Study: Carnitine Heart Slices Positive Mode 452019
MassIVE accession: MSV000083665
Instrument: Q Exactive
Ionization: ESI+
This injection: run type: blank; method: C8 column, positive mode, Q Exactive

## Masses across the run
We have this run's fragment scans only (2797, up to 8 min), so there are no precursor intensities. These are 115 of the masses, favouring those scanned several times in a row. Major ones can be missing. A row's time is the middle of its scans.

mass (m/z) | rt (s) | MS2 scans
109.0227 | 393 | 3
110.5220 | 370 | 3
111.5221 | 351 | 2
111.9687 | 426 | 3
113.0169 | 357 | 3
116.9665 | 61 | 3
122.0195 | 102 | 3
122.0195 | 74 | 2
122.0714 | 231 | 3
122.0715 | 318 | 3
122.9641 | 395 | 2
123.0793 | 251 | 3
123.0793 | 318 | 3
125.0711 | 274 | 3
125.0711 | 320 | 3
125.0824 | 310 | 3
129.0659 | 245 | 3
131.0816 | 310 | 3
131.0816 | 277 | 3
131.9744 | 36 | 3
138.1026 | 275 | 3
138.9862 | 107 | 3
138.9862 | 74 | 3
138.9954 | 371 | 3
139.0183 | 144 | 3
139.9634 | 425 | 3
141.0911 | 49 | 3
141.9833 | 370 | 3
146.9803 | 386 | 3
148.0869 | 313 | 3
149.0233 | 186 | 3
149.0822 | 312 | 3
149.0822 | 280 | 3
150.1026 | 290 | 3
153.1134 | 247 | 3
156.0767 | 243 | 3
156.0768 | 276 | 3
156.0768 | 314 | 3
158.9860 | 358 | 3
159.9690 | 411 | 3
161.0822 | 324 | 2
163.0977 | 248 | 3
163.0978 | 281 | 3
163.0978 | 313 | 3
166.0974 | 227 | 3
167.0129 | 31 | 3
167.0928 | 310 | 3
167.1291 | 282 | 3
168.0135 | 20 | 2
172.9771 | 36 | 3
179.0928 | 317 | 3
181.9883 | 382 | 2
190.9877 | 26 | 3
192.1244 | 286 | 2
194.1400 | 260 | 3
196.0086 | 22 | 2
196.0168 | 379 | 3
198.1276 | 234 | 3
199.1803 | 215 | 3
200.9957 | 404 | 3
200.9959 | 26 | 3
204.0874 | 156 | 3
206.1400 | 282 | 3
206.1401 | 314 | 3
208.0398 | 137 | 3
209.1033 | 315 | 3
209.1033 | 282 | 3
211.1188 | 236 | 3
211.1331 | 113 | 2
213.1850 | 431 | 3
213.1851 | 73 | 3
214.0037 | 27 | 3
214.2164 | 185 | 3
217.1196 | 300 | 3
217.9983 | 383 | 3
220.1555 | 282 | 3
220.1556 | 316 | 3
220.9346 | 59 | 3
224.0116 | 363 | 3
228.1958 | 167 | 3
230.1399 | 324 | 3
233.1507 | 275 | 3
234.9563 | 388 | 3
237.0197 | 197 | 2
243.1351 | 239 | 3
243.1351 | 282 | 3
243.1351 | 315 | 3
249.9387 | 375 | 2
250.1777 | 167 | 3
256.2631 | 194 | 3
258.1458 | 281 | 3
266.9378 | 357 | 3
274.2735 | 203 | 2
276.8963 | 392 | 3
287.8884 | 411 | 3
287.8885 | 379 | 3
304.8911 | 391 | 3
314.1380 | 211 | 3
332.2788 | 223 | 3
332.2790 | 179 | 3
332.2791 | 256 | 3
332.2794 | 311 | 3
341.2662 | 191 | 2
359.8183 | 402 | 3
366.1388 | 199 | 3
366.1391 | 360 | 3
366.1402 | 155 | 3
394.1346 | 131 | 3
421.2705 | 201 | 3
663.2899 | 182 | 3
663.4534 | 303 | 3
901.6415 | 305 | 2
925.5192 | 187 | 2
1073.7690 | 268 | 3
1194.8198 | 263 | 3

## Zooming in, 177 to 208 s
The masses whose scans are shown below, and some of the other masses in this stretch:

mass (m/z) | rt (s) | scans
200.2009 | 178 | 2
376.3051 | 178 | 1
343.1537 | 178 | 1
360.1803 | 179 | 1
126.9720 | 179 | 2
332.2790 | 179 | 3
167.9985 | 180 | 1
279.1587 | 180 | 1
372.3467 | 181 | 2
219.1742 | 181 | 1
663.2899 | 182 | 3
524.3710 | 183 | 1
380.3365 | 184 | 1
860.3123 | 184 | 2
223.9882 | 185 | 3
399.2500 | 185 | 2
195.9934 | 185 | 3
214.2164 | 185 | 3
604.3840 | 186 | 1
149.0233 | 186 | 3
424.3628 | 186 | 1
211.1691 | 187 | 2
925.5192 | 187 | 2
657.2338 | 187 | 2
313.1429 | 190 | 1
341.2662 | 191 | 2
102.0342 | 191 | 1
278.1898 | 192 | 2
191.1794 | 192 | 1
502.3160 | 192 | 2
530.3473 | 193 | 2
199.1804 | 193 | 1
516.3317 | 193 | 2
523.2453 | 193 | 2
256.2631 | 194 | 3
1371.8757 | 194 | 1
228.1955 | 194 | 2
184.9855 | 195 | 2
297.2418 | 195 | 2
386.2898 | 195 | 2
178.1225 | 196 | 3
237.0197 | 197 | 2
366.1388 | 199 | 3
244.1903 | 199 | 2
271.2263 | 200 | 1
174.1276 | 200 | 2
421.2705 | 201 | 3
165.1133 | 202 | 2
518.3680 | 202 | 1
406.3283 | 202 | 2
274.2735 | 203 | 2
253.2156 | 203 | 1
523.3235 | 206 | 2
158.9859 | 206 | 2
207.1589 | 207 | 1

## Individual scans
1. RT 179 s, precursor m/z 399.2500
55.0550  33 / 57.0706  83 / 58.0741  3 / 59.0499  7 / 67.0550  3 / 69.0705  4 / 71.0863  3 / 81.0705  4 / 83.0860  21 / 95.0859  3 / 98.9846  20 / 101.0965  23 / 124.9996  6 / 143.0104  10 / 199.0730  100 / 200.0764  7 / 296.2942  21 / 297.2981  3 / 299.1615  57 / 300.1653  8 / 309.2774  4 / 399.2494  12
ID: [M+H]+ of Tri(butoxyethyl)phosphate (C18H39O7P); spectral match. CCCCOCCOP(=O)(OCCOCCCC)OCCOCCCC. Belongs to Organic acids and derivatives / Organic phosphoric acids and derivatives.
Peak formulas, by exact mass:
  399.2494 C18H40O7P+ (precursor)
  299.1615 C12H28O6P+
  199.0730 C6H16O5P+
  143.0104 C2H8O5P+
  124.9996 C2H6O4P+
  101.0965 C6H13O+
  98.9846 H4O4P+
  83.0860 C6H11+
  59.0499 C3H7O+
  57.0706 C4H9+
  55.0550 C4H7+

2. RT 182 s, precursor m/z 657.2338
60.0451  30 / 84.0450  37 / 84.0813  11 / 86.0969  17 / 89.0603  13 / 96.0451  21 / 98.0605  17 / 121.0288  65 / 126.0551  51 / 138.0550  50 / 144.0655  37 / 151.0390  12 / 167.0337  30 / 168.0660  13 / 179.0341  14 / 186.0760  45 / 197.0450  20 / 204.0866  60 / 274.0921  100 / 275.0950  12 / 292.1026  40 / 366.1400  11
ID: Ion formula C25H41N2O18+; adduct and structure open. (p = 1.00). Class: Organooxygen compounds.
Peak formulas, by exact mass:
  366.1400 C14H24NO10+
  292.1026 C11H18NO8+
  274.0921 C11H16NO7+
  204.0866 C8H14NO5+
  197.0450 C9H9O5+
  186.0760 C8H12NO4+
  179.0341 C9H7O4+
  168.0660 C8H10NO3+
  167.0337 C8H7O4+
  151.0390 C8H7O3+
  144.0655 C6H10NO3+
  138.0550 C7H8NO2+
  126.0551 C6H8NO2+
  121.0288 C7H5O2+
  98.0605 C5H8NO+
  96.0451 C5H6NO+
  89.0603 C4H9O2+
  86.0969 C5H12N+
  84.0813 C5H10N+
  84.0450 C4H6NO+
  60.0451 C2H6NO+

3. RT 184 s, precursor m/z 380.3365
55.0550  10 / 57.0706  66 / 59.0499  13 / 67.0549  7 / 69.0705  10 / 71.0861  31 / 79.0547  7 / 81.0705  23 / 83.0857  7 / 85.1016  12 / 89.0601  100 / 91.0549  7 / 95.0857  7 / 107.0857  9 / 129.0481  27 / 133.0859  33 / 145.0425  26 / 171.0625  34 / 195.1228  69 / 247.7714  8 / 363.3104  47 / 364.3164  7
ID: Likely 3,6,9,12-Tetraoxatetracosan-1-ol, CCCCCCCCCCCCOCCOCCOCCOCCO or a close isomer (C20H42O5, [M+NH4]+). (p = 0.71). Class: Organooxygen compounds.
Peak formulas, by exact mass:
  363.3104 C20H43O5+ loss of NH3
  195.1228 C8H19O5+
  107.0857 C8H11+
  95.0857 C7H11+
  91.0549 C7H7+
  85.1016 C6H13+
  83.0857 C6H11+
  81.0705 C6H9+
  79.0547 C6H7+
  71.0861 C5H11+
  69.0705 C5H9+
  67.0549 C5H7+
  59.0499 C3H7O+
  57.0706 C4H9+
  55.0550 C4H7+

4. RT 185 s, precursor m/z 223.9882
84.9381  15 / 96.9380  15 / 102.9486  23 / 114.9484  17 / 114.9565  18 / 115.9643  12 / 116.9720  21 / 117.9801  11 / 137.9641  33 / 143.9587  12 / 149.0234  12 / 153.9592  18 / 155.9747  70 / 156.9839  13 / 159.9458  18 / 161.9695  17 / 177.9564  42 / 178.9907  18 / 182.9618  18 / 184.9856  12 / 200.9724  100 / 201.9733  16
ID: Reads as inorganic or metal-containing ion. (p = 0.65)

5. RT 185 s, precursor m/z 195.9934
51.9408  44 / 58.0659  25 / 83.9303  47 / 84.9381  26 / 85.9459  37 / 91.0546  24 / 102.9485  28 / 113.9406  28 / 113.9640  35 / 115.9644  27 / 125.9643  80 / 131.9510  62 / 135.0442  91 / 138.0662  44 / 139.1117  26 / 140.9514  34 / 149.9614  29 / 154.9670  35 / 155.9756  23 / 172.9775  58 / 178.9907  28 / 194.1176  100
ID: Reads as inorganic or metal-containing ion. (p = 0.80)

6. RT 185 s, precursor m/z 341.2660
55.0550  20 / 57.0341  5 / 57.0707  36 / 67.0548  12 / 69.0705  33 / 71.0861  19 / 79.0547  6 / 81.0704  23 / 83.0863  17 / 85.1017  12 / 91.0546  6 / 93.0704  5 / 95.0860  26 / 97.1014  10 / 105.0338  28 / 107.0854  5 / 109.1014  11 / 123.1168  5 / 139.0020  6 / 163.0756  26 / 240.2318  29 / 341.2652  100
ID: C18H38NaO4+; most likely C18H38O4 as [M+Na]+. No structure assigned. (p = 0.87).
Peak formulas, by exact mass:
  341.2652 C18H38NaO4+ (precursor)
  123.1168 C9H15+
  109.1014 C8H13+
  107.0854 C8H11+
  97.1014 C7H13+
  95.0860 C7H11+
  93.0704 C7H9+
  91.0546 C7H7+
  85.1017 C6H13+
  83.0863 C6H11+
  81.0704 C6H9+
  79.0547 C6H7+
  71.0861 C5H11+
  69.0705 C5H9+
  67.0548 C5H7+
  57.0707 C4H9+
  57.0341 C3H5O+
  55.0550 C4H7+

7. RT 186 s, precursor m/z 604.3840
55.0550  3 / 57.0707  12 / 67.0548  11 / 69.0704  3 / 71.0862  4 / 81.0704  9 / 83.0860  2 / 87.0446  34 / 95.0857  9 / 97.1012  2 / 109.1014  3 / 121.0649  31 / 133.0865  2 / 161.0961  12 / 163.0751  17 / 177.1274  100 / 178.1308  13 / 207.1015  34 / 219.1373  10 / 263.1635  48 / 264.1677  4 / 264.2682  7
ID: [M+NH4]+ of C34H50O8: Cc1cc(CCC(=O)OCCOCCOCCOC(=O)CCc2cc(C)c(O)c(C(C)(C)C)c2)cc(C(C)(C)C)c1O, or an isomer much like it. (p = 0.91). Class: Benzene and substituted derivatives.
Candidates for C34H50O8 [M+NH4]+, with the chance of each:
  Cc1cc(CCC(=O)OCCOCCOCCOC(=O)CCc2cc(C)c(O)c(C(C)(C)C)c2)cc(C(C)(C)C)c1O 41%
  other 59%
Peak formulas, by exact mass:
  264.2682 C18H34N+
  207.1015 C12H15O3+
  177.1274 C12H17O+
  163.0751 C10H11O2+
  161.0961 C11H13O+
  121.0649 C8H9O+
  95.0857 C7H11+
  87.0446 C4H7O2+
  81.0704 C6H9+
  71.0862 C5H11+
  67.0548 C5H7+
  57.0707 C4H9+

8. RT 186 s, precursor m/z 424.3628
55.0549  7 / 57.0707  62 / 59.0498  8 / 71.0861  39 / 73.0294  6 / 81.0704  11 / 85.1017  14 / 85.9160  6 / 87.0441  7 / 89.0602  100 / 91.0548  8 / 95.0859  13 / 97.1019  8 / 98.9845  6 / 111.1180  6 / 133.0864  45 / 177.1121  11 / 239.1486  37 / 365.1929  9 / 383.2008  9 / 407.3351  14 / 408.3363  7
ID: Tentatively Laureth-5, CCCCCCCCCCCCOCCOCCOCCOCCOCCO or a related isomer (C22H46O6, [M+NH4]+). (p = 0.67). Class: Organooxygen compounds.
Peak formulas, by exact mass:
  239.1486 C10H23O6+
  111.1180 C8H15+
  97.1019 C7H13+
  95.0859 C7H11+
  91.0548 C7H7+
  87.0441 C4H7O2+
  85.1017 C6H13+
  81.0704 C6H9+
  73.0294 C3H5O2+
  71.0861 C5H11+
  59.0498 C3H7O+
  57.0707 C4H9+
  55.0549 C4H7+

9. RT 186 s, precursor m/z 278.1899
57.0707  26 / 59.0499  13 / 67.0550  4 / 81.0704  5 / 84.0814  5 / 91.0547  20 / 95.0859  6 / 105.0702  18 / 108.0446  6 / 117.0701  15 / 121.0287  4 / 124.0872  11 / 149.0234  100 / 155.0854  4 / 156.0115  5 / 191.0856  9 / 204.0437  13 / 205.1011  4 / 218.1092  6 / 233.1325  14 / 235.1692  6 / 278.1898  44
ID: Ion formula C20H24N+; adduct and structure open.

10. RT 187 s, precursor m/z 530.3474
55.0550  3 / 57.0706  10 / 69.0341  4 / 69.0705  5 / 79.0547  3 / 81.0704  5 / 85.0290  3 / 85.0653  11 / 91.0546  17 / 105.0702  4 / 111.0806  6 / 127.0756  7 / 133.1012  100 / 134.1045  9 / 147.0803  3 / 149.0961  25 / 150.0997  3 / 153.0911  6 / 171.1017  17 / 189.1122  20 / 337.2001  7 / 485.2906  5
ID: C31H48NO6+; most likely C31H44O6 as [M+NH4]+. No structure assigned. (p = 0.90). Class: Benzene and substituted derivatives.
Peak formulas, by exact mass:
  485.2906 C29H41O6+ loss of C2H7N
  189.1122 C9H17O4+
  171.1017 C9H15O3+
  153.0911 C9H13O2+
  149.0961 C10H13O+
  133.1012 C10H13+
  127.0756 C7H11O2+
  111.0806 C7H11O+
  91.0546 C7H7+
  85.0653 C5H9O+
  81.0704 C6H9+
  69.0705 C5H9+
  69.0341 C4H5O+
  57.0706 C4H9+

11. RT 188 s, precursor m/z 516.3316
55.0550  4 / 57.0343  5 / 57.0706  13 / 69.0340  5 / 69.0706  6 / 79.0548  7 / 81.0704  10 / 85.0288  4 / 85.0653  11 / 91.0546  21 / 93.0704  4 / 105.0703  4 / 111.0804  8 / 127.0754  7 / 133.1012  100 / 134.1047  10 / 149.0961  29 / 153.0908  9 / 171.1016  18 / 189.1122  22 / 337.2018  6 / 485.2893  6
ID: Tentative composition C30H46NO6+. (p = 0.76).
Peak formulas, by exact mass:
  485.2893 C29H41O6+ loss of CH5N
  337.2018 C19H29O5+
  189.1122 C9H17O4+
  171.1016 C9H15O3+
  153.0908 C9H13O2+
  149.0961 C10H13O+
  133.1012 C10H13+
  127.0754 C7H11O2+
  111.0804 C7H11O+
  93.0704 C7H9+
  91.0546 C7H7+
  85.0653 C5H9O+
  85.0288 C4H5O2+
  81.0704 C6H9+
  79.0548 C6H7+
  69.0706 C5H9+
  69.0340 C4H5O+
  57.0706 C4H9+
  57.0343 C3H5O+
  55.0550 C4H7+

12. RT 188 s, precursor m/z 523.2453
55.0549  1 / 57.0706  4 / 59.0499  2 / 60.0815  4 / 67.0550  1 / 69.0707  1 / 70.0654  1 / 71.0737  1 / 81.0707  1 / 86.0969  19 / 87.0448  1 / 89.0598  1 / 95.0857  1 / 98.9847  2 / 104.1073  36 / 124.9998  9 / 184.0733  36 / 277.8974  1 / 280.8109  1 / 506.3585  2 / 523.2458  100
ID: Low-mass fragments fit 104.1073 C5H14NO+, 86.0969 C5H12N+, 60.0815 C3H10N+, 59.0499 C3H7O+, 57.0706 C4H9+. Possible markers: 104.1073 (choline). No formula scored well. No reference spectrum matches.

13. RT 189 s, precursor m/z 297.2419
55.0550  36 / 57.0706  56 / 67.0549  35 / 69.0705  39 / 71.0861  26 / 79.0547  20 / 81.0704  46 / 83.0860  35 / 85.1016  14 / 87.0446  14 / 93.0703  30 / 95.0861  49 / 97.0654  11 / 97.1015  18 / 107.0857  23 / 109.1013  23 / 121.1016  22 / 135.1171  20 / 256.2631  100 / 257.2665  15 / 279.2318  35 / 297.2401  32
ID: Ion formula C18H33O3+; adduct and structure open. (p = 1.00).
Peak formulas, by exact mass:
  297.2401 C18H33O3+ (precursor)
  279.2318 C18H31O2+ loss of H2O
  135.1171 C10H15+
  121.1016 C9H13+
  109.1013 C8H13+
  107.0857 C8H11+
  97.1015 C7H13+
  97.0654 C6H9O+
  95.0861 C7H11+
  93.0703 C7H9+
  87.0446 C4H7O2+
  85.1016 C6H13+
  83.0860 C6H11+
  81.0704 C6H9+
  79.0547 C6H7+
  71.0861 C5H11+
  69.0705 C5H9+
  67.0549 C5H7+
  57.0706 C4H9+
  55.0550 C4H7+

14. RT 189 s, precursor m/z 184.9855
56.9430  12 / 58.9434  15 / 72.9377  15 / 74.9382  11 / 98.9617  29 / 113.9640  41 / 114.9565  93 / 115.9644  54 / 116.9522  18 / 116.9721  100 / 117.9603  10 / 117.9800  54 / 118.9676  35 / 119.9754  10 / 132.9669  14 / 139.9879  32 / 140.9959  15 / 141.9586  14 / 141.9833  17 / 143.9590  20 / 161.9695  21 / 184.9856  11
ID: Reads as inorganic or metal-containing ion. (p = 0.80)

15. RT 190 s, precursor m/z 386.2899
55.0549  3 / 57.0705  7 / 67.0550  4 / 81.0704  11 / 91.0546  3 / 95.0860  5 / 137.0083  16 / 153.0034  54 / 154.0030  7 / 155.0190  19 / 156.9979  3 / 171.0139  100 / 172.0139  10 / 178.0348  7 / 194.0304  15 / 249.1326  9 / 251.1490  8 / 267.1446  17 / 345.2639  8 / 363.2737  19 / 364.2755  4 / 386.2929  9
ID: Tentative composition C21H40NO5+. The call may need more than this one scan. Some main peaks are unassigned, so the spectrum may be mixed.

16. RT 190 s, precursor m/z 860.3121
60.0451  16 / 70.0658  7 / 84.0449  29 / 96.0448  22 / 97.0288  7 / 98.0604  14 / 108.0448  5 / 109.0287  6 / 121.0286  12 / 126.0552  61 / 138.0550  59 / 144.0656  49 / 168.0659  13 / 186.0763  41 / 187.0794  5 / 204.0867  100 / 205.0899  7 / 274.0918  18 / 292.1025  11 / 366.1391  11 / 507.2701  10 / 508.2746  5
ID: Tentatively CC(=O)NC1C(OCC2OC(O)C(NC(C)=O)C(OC3OC(COC4(C(=O)O)CC(O)C(NC(C)=O)C(C(O)C(O)CO)O4)C(O)C(O)C3O)C2O)OC(CO)C(O)C1O or a related isomer (C33H55N3O24, [M+H-H2O]+). (p = 0.51). Class: Organooxygen compounds.
Peak formulas, by exact mass:
  508.2746 C23H42NO11+
  507.2701 C26H39N2O8+
  366.1391 C14H24NO10+
  292.1025 C11H18NO8+
  274.0918 C11H16NO7+
  204.0867 C8H14NO5+
  186.0763 C8H12NO4+
  168.0659 C8H10NO3+
  144.0656 C6H10NO3+
  138.0550 C7H8NO2+
  126.0552 C6H8NO2+
  121.0286 C7H5O2+
  109.0287 C6H5O2+
  108.0448 C6H6NO+
  98.0604 C5H8NO+
  97.0288 C5H5O2+
  96.0448 C5H6NO+
  84.0449 C4H6NO+
  70.0658 C4H8N+
  60.0451 C2H6NO+

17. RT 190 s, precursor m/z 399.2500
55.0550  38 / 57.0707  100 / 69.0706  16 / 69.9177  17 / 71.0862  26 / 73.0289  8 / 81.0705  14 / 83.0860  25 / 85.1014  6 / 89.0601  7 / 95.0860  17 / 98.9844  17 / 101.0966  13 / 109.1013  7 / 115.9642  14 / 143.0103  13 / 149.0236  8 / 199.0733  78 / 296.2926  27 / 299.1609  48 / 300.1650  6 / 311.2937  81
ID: Tentatively Tri(butoxyethyl)phosphate, CCCCOCCOP(=O)(OCCOCCCC)OCCOCCCC or a related isomer (C18H39O7P, [M+H]+). (p = 0.53).
Candidates for C18H39O7P [M+H]+, with the chance of each:
  Tri(butoxyethyl)phosphate, CCCCOCCOP(=O)(OCCOCCCC)OCCOCCCC 41%
  other 59%
Peak formulas, by exact mass:
  199.0733 C6H16O5P+
  143.0103 C2H8O5P+
  109.1013 C8H13+
  101.0966 C6H13O+
  98.9844 H4O4P+
  95.0860 C7H11+
  89.0601 C4H9O2+
  85.1014 C6H13+
  83.0860 C6H11+
  81.0705 C6H9+
  73.0289 C3H5O2+
  71.0862 C5H11+
  69.0706 C5H9+
  57.0707 C4H9+
  55.0550 C4H7+

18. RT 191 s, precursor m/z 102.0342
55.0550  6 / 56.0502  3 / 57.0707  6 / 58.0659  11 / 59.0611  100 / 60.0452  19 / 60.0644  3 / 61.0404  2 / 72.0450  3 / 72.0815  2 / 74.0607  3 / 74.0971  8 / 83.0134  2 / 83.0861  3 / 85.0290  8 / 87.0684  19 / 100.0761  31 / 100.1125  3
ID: No formula scored well. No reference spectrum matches.

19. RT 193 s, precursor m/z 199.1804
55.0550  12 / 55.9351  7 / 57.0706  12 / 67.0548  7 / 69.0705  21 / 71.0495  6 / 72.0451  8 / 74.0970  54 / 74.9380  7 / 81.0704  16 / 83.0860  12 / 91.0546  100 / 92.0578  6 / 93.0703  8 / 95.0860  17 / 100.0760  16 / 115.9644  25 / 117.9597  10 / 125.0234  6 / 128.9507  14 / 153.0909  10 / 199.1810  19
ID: Tentative composition C11H23N2O+. The call may need more than this one scan. (p = 0.81).
Candidates for C11H22N2O [M+H]+, with the chance of each:
  3-cyclohexyl-1,1-diethylurea, CCN(CC)C(=O)NC1CCCCC1 23%
  other 77%
Peak formulas, by exact mass:
  199.1810 C11H23N2O+ (precursor)
  100.0760 C5H10NO+ loss of C6H13N
  95.0860 C7H11+
  93.0703 C7H9+
  91.0546 C7H7+
  83.0860 C6H11+
  81.0704 C6H9+
  74.0970 C4H12N+
  72.0451 C3H6NO+
  71.0495 C4H7O+
  69.0705 C5H9+
  67.0548 C5H7+
  57.0706 C4H9+
  55.0550 C4H7+

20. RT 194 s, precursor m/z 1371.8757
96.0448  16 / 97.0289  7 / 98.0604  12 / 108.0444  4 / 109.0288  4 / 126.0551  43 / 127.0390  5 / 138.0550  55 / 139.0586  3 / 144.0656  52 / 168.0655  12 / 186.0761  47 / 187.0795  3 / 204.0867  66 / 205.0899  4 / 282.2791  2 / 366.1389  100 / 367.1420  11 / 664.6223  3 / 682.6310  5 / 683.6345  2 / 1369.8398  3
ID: Low-mass fragments fit 144.0656 C6H10NO3+, 138.0550 C7H8NO2+, 126.0551 C6H8NO2+, 98.0604 C5H8NO+, 97.0289 C5H5O2+, 96.0448 C5H6NO+. No formula scored well. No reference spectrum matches.

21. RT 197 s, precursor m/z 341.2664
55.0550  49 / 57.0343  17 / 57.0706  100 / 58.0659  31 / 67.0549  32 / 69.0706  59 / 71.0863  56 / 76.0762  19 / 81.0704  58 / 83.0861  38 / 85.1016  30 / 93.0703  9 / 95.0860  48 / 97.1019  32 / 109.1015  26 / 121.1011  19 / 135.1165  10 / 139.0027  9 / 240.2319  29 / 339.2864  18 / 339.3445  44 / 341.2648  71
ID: Low-mass fragments fit 135.1165 C10H15+, 121.1011 C9H13+, 109.1015 C8H13+, 97.1019 C7H13+, 95.0860 C7H11+, 93.0703 C7H9+, 85.1016 C6H13+, 83.0861 C6H11+, 81.0704 C6H9+, 76.0762 C3H10NO+, 71.0863 C5H11+, 69.0706 C5H9+, 67.0549 C5H7+, 58.0659 C3H8N+, 57.0706 C4H9+, 57.0343 C3H5O+, 55.0550 C4H7+. No formula scored well. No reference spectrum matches.

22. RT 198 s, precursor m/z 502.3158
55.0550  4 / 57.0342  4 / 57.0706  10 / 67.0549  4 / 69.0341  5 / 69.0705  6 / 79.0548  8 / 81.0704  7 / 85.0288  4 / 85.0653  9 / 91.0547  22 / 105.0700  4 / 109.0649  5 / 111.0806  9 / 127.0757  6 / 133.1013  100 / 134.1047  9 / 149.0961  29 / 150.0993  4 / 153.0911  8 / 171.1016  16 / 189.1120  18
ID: C29H40O6, [M+NH4]+: O1C(c2ccc(CCC)cc2)OC2C(C(O)CO)OC(c3ccc(CCC)cc3)OC2C1CCC or an isomer (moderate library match). Class: Benzene and substituted derivatives.
Peak formulas, by exact mass:
  189.1120 C9H17O4+
  171.1016 C9H15O3+
  153.0911 C9H13O2+
  149.0961 C10H13O+
  133.1013 C10H13+
  109.0649 C7H9O+
  105.0700 C8H9+
  91.0547 C7H7+
  85.0653 C5H9O+
  79.0548 C6H7+

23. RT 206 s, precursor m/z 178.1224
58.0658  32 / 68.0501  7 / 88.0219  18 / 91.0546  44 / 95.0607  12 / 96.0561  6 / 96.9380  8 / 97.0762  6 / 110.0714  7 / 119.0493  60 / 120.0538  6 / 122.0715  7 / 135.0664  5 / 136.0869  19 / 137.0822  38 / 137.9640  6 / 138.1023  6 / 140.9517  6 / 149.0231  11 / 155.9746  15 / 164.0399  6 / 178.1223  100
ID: Ion formula C11H16NO+; adduct and structure open.

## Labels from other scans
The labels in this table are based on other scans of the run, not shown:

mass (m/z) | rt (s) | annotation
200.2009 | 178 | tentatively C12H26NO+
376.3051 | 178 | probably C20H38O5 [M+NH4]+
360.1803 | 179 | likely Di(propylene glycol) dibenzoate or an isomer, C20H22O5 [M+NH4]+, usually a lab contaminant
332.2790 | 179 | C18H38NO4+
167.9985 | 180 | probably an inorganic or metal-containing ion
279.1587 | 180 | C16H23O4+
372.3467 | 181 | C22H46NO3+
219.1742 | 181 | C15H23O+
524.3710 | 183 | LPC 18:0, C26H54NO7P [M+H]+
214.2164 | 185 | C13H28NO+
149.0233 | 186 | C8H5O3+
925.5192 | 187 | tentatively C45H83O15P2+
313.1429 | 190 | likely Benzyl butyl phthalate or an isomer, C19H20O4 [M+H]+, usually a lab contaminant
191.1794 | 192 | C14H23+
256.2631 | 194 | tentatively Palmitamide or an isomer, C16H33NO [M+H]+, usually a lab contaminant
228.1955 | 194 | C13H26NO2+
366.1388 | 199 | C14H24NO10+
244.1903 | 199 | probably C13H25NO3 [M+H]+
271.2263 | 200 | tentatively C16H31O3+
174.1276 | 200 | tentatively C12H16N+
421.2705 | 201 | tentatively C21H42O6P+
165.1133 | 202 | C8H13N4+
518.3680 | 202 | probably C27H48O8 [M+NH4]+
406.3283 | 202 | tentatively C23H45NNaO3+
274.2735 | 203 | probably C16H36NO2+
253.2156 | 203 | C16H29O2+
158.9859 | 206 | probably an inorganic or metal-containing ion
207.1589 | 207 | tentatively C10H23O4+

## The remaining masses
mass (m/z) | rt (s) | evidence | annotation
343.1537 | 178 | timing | probably [M+H]+ of the molecule that gives 360.1803 (likely Di(propylene glycol) dibenzoate or an isomer), usually a lab contaminant
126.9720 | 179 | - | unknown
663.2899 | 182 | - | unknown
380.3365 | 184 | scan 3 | likely 3,6,9,12-Tetraoxatetracosan-1-ol or an isomer, C20H42O5 [M+NH4]+, usually a lab contaminant
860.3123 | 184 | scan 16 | tentatively CC(=O)NC1C(OCC2OC(O)C(NC(C)=O)C(OC3OC(COC4(C(=O)O)CC(O)C(NC(C)=O)C(C(O)C(O)CO)O4)C(O)C(O)C3O)C2O)OC(CO)C(O)C1O or an isomer, C33H55N3O24 [M+H-H2O]+
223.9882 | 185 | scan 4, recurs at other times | probably an inorganic or metal-containing ion (perhaps background, or a peak's tail)
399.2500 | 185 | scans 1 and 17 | putatively Tri(butoxyethyl)phosphate, C18H39O7P [M+H]+, usually a lab contaminant
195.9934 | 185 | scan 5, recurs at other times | probably an inorganic or metal-containing ion (perhaps background, or a peak's tail)
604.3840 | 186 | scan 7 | Cc1cc(CCC(=O)OCCOCCOCCOC(=O)CCc2cc(C)c(O)c(C(C)(C)C)c2)cc(C(C)(C)C)c1O or an isomer, C34H50O8 [M+NH4]+, usually a lab contaminant
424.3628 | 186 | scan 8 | tentatively Laureth-5 or an isomer, C22H46O6 [M+NH4]+, usually a lab contaminant
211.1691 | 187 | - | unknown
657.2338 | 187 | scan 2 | C25H41N2O18+
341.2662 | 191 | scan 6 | probably C18H38O4 [M+Na]+
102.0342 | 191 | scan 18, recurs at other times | unknown (perhaps background, or a peak's tail)
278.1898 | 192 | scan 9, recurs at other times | probably C20H24N+ (perhaps background, or a peak's tail)
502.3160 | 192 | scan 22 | tentatively CCCc1ccc(C2OC(C(O)CO)C3OC(c4ccc(CCC)cc4)OC(CCC)C3O2)cc1 or an isomer, C29H40O6 [M+NH4]+
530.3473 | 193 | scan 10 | probably C31H44O6 [M+NH4]+
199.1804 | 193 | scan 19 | tentatively C11H23N2O+
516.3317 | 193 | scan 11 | tentatively C30H46NO6+
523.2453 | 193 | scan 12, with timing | probably [M+K]+ of the molecule that gives 502.3160 (C29H40O6)
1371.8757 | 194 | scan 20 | unknown
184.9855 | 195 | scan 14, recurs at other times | probably an inorganic or metal-containing ion (perhaps background, or a peak's tail)
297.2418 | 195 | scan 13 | C18H33O3+
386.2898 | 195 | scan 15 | tentatively C21H40NO5+ (the spectrum may be mixed)
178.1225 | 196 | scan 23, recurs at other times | probably C11H16NO+ (perhaps background, or a peak's tail)
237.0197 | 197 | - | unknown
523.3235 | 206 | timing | probably [M+Na]+ of the molecule that gives 518.3680 (C27H48O8)

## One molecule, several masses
- At 179 s, 2 masses probably come from one molecule, likely Di(propylene glycol) dibenzoate or an isomer (C20H22O5), usually a lab contaminant: 360.1803 [M+NH4]+ and 343.1537 [M+H]+.
- At 192 s, 2 masses probably come from one molecule, tentatively CCCc1ccc(C2OC(C(O)CO)C3OC(c4ccc(CCC)cc4)OC(CCC)C3O2)cc1 or an isomer (C29H40O6): 502.3160 [M+NH4]+ and 523.2453 [M+K]+.
- At 202 s, 2 masses probably come from one molecule, C27H48O8: 518.3680 [M+NH4]+ and 523.3235 [M+Na]+.